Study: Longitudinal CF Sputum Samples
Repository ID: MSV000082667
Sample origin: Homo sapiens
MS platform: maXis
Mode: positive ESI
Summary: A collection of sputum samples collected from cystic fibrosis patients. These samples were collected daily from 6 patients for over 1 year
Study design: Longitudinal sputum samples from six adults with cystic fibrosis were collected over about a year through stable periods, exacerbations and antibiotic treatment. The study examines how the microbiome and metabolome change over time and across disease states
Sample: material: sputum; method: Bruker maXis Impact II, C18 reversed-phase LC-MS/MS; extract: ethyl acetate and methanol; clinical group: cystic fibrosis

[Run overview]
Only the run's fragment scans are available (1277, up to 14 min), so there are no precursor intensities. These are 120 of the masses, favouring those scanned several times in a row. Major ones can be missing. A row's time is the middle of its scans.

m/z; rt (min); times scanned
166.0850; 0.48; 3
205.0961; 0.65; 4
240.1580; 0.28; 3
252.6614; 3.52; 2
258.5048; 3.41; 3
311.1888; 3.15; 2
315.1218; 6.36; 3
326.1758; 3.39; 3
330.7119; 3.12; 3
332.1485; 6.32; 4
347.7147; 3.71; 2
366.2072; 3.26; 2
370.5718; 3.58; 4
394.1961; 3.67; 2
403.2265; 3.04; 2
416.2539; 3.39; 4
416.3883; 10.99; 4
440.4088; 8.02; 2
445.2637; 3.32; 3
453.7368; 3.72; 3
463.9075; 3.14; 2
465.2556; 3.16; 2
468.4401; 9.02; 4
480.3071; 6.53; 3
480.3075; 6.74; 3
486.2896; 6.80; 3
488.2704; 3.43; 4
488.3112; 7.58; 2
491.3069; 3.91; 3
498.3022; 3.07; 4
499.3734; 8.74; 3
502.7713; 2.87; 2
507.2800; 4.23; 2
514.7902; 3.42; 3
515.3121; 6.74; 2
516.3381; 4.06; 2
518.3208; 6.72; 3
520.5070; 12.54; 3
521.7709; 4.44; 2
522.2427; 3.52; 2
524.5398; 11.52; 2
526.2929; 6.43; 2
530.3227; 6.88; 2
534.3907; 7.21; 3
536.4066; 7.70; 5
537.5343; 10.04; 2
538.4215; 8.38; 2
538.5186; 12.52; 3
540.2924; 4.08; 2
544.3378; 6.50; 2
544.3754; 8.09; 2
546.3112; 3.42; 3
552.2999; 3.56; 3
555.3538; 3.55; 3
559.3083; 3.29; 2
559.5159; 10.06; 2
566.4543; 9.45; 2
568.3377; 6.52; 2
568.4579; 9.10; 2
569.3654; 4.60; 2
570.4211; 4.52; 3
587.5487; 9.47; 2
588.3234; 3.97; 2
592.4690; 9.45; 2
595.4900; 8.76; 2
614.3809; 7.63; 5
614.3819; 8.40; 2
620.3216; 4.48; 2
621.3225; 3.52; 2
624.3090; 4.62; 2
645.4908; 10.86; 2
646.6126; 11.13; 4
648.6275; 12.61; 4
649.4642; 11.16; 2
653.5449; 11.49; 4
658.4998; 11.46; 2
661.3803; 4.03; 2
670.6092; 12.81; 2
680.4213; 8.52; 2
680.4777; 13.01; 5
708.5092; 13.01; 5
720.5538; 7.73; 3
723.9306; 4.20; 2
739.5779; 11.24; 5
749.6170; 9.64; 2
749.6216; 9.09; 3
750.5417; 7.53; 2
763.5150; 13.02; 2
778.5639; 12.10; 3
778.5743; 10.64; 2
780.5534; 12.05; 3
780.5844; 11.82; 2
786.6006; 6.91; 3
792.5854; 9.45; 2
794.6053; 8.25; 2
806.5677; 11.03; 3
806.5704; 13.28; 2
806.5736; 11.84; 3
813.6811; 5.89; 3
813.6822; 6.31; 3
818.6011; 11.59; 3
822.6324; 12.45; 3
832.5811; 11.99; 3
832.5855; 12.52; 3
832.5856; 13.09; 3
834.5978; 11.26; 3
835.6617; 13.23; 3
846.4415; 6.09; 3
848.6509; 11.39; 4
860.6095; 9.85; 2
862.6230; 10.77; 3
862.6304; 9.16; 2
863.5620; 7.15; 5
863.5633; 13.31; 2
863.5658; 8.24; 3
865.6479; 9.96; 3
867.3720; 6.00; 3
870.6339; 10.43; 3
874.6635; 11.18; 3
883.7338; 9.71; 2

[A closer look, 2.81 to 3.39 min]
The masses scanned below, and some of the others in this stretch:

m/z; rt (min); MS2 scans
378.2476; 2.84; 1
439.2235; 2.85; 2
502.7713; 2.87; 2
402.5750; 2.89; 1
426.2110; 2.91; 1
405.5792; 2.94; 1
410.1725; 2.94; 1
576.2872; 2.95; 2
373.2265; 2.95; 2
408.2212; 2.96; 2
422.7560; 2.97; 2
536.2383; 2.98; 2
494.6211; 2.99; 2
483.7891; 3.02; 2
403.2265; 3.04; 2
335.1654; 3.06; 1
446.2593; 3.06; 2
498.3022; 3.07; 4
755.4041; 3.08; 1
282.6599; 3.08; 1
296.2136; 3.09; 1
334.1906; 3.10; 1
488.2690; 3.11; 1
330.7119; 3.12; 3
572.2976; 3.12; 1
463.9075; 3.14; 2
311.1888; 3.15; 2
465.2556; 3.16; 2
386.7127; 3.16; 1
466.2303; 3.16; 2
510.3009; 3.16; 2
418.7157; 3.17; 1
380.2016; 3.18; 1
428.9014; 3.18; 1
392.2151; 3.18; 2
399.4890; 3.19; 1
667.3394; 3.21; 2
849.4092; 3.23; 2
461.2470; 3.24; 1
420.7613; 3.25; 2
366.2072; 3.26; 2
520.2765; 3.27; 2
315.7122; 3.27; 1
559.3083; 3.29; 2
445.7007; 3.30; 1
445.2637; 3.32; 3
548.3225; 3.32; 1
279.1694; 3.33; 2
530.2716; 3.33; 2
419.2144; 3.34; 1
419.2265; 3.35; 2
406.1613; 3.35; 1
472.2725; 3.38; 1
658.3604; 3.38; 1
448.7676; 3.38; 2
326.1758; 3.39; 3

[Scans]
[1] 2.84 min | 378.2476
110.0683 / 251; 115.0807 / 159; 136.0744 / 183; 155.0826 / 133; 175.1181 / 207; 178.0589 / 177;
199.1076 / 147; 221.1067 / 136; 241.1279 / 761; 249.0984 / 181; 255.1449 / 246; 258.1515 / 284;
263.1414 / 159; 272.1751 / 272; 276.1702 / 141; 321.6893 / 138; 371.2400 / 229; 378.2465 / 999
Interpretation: Not annotated.

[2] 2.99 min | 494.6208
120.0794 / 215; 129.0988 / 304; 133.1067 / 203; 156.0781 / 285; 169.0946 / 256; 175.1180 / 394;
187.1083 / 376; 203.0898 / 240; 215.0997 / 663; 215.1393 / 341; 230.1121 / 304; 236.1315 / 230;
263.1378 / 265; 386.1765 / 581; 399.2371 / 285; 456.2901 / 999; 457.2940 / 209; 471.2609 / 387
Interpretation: Fragments with one fitting formula: 120.0794 C8H10N+.

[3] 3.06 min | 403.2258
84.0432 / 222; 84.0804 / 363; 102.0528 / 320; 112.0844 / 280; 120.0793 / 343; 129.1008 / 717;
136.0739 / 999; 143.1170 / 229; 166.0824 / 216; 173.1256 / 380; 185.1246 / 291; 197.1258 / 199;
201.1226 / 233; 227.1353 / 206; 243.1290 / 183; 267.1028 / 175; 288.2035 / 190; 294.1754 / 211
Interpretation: Fragments with one fitting formula: 143.1170 C7H15N2O+, 120.0793 C8H10N+, 84.0804 C5H10N+, 84.0432 C4H6NO+.

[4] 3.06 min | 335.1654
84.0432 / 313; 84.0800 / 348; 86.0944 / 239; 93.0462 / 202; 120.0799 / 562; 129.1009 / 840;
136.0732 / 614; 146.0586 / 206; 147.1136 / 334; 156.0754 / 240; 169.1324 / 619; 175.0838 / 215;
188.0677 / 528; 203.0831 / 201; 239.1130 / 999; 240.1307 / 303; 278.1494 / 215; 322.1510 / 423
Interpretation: Fragments with one fitting formula: 156.0754 C6H10N3O2+, 120.0799 C8H10N+, 84.0800 C5H10N+, 84.0432 C4H6NO+.

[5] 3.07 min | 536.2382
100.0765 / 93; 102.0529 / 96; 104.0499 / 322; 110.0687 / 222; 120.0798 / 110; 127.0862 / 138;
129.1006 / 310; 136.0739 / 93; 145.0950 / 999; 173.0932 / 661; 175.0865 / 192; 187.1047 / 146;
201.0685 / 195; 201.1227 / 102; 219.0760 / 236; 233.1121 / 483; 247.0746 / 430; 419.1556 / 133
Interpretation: Best ion formula, uncertain: C21H38N5O9S+. Confidence 0.50.

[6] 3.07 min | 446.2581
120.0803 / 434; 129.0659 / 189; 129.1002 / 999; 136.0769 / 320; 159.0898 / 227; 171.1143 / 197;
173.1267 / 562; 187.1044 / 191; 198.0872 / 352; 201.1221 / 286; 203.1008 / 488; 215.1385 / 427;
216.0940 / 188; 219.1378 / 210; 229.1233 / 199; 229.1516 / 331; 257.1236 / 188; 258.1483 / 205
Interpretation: Fragments with one fitting formula: 159.0898 C10H11N2+, 120.0803 C8H10N+.

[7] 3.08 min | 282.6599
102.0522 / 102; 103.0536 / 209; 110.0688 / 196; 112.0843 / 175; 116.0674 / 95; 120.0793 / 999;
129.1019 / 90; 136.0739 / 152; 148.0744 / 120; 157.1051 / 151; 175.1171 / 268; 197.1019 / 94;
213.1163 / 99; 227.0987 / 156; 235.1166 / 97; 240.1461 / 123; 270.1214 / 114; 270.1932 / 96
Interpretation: Not annotated.

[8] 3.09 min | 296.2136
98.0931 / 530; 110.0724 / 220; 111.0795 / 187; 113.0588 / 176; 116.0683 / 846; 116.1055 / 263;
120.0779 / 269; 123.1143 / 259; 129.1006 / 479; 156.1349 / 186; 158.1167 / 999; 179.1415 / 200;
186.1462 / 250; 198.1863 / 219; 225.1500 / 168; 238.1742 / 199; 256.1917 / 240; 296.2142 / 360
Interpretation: Unknown.

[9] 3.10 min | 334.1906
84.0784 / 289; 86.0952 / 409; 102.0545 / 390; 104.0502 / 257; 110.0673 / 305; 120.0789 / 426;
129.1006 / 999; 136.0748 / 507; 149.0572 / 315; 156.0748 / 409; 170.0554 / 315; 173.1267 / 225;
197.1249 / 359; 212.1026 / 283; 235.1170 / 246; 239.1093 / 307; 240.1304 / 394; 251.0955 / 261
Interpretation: Fragments with one fitting formula: 156.0748 C6H10N3O2+, 136.0748 C8H10NO+, 120.0789 C8H10N+, 102.0545 C4H8NO2+, 86.0952 C5H12N+.

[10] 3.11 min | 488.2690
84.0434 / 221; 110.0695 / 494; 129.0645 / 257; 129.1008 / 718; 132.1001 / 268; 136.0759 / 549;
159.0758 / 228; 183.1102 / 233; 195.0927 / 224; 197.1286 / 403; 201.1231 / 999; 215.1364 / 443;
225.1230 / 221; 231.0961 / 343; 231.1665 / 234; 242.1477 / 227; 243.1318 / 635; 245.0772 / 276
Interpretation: Best ion formula, uncertain: C21H38N5O8+. This scan alone may not settle the call. Confidence 0.73.

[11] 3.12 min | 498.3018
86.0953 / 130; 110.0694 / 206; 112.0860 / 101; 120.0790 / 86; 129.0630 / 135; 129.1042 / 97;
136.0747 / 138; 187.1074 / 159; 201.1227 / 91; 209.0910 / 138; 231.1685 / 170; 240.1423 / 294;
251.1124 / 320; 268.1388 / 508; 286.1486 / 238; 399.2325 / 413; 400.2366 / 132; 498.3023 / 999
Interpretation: Likely formula C22H39N7O6 ([M+H]+, ion C22H40N7O6+). This scan alone may not settle the call. Confidence 0.91.
Chance of each structure for C22H39N7O6 [M+H]+: CC(C)CC(NC(=O)C(CCCNC(=N)N)NC(=O)C1CCC(=O)N1)C(=O)NC(C(=O)O)C(C)C (in silico): 0.11; CCC(C)C(NC(=O)C(CCCNC(=N)N)NC(=O)C1CCC(=O)N1)C(=O)NC(C(=O)O)C(C)C (in silico): 0.04; none of these: 0.85

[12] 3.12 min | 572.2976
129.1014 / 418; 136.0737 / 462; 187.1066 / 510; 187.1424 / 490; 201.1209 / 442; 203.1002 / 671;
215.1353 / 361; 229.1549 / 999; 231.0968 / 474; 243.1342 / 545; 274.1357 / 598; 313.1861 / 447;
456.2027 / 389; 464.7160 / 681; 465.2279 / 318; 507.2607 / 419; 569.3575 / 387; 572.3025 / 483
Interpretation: Fragments with one fitting formula: 129.1014 C6H13N2O+.

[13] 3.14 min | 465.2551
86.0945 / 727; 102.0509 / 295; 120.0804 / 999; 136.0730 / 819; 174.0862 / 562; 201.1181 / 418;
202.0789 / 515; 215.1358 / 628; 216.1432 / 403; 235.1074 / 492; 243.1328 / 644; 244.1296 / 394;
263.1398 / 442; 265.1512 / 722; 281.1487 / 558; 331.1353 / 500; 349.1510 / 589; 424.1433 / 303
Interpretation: Fragments with one fitting formula: 120.0804 C8H10N+.

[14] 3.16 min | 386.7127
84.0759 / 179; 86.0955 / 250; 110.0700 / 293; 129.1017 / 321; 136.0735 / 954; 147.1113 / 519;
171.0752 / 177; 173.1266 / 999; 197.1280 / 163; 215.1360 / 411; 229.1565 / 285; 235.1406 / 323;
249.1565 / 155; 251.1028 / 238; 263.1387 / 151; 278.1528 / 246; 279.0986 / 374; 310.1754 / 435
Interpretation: Fragments with one fitting formula: 147.1113 C6H15N2O2+, 129.1017 C6H13N2O+, 110.0700 C5H8N3+, 86.0955 C5H12N+.

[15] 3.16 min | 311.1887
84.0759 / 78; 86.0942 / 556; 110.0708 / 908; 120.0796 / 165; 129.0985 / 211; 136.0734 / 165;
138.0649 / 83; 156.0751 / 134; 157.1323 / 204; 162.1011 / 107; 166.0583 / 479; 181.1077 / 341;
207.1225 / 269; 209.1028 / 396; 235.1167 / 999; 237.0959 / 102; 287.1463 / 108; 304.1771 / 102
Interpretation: Fragments with one fitting formula: 162.1011 C9H12N3+, 138.0649 C6H8N3O+, 120.0796 C8H10N+.

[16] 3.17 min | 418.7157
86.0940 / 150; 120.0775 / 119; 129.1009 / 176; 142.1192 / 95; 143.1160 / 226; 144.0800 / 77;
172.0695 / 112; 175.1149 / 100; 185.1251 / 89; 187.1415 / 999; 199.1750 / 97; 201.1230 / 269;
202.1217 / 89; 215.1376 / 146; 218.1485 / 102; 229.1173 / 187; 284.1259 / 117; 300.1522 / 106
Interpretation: Fragments with one fitting formula: 172.0695 C6H10N3O3+, 144.0800 C10H10N+.

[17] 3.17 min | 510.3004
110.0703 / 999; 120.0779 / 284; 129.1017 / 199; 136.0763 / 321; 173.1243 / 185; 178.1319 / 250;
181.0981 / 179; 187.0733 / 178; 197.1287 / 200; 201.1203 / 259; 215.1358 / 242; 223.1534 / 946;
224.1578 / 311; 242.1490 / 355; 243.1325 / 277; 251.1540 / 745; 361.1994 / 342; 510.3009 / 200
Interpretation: Assigned ions: 242.1490 C11H20N3O3+, 110.0703 C5H8N3+. Likely formula C23H39N7O6 ([M+H]+, ion C23H40N7O6+). Confidence 0.83.

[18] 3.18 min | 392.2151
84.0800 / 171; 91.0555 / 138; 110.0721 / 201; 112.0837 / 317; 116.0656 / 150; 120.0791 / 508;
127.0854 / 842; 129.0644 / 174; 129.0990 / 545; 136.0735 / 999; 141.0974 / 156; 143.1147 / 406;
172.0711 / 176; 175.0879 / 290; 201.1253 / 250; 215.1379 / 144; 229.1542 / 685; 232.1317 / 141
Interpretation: Likely formula C20H29N3O5 ([M+H]+, ion C20H30N3O5+). This scan alone may not settle the call. Confidence 0.75.
Chance of each structure for C20H29N3O5 [M+H]+: Tyr-Pro-Ile, CCC(C)C(NC(=O)C1CCCN1C(=O)C(N)Cc1ccc(O)cc1)C(=O)O: 0.15; Tyr-Pro-Leu, CC(C)CC(NC(=O)C1CCCN1C(=O)C(N)Cc1ccc(O)cc1)C(=O)O: 0.08; none of these: 0.77

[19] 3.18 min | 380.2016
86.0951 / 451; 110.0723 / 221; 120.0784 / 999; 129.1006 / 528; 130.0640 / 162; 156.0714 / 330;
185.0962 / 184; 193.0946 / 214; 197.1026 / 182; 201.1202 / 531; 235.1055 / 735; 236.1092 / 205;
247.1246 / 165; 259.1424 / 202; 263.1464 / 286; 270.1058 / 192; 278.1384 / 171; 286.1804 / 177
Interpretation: Fragments with one fitting formula: 130.0640 C9H8N+, 86.0951 C5H12N+.

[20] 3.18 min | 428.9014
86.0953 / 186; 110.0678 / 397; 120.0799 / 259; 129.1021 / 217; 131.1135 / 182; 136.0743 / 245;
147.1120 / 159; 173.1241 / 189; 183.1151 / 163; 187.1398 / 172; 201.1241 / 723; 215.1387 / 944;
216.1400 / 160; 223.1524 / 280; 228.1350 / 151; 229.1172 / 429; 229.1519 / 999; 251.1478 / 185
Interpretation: Fragments with one fitting formula: 129.1021 C6H13N2O+, 120.0799 C8H10N+, 86.0953 C5H12N+.

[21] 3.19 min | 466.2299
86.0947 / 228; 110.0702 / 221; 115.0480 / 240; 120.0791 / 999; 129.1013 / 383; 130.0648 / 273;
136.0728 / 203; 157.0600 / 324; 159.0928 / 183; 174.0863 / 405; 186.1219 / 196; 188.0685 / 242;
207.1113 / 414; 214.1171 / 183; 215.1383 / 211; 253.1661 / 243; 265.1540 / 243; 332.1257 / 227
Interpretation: Likely formula C21H31N5O7 ([M+H]+, ion C21H32N5O7+). Confidence 0.87.
Chance of each structure for C21H31N5O7 [M+H]+: CC(C)C(NC(=O)C(Cc1ccccc1)NC(=O)C(CO)NC(=O)C(N)CC(N)=O)C(=O)O (in silico): 0.15; none of these: 0.85

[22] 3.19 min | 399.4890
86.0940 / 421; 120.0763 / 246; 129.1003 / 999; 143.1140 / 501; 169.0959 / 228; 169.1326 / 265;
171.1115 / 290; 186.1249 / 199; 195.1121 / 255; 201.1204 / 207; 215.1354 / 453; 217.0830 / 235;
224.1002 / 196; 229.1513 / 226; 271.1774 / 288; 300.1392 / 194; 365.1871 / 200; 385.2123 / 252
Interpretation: Fragments with one fitting formula: 169.1326 C9H17N2O+.

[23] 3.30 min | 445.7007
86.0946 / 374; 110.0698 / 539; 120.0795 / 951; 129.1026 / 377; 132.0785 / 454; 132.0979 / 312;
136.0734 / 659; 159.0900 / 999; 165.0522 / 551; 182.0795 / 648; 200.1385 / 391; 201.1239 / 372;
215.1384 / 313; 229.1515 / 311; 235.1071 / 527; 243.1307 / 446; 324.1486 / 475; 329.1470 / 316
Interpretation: Fragments with one fitting formula: 159.0900 C10H11N2+, 120.0795 C8H10N+, 110.0698 C5H8N3+.

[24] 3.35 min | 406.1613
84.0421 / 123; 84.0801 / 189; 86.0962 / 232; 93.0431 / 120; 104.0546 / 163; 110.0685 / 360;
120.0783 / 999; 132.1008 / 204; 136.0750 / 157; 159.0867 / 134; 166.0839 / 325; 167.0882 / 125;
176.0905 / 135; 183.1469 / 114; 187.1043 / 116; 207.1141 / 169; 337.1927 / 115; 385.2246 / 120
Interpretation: Fragments with one fitting formula: 136.0750 C8H10NO+, 93.0431 C5H5N2+, 86.0962 C5H12N+, 84.0801 C5H10N+.

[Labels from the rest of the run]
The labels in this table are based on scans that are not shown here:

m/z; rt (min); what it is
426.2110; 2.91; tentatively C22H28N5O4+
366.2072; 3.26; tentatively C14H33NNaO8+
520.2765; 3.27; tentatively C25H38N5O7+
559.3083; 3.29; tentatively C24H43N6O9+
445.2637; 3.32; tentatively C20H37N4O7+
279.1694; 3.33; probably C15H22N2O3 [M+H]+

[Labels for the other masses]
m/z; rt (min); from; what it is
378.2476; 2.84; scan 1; unassigned
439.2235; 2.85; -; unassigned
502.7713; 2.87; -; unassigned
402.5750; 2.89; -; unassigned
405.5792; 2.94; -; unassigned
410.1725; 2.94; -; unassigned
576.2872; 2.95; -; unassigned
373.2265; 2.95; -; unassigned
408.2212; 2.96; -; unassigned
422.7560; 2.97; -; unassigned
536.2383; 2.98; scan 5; tentatively C21H38N5O9S+
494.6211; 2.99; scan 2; unassigned
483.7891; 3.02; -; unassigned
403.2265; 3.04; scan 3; unassigned
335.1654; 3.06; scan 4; unassigned
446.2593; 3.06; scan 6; unassigned
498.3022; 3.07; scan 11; probably C22H39N7O6 [M+H]+
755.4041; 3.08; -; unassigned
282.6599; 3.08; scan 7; unassigned
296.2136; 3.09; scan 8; unassigned
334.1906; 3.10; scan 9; unassigned
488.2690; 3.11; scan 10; tentatively C21H38N5O8+
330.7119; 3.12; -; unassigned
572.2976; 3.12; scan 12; unassigned
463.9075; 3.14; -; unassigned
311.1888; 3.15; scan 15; unassigned
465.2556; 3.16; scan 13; unassigned
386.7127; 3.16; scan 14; unassigned
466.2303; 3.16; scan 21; probably C21H31N5O7 [M+H]+
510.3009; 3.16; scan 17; probably C23H39N7O6 [M+H]+
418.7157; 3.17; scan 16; unassigned
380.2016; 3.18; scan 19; unassigned
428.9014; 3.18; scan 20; unassigned
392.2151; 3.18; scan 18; probably C20H29N3O5 [M+H]+
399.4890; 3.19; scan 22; unassigned
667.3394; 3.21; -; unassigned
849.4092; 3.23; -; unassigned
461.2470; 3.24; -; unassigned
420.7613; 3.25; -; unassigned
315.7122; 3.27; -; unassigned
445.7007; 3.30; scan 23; unassigned
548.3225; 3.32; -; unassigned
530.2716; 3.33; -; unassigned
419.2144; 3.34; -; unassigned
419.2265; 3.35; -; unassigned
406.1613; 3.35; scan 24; unassigned
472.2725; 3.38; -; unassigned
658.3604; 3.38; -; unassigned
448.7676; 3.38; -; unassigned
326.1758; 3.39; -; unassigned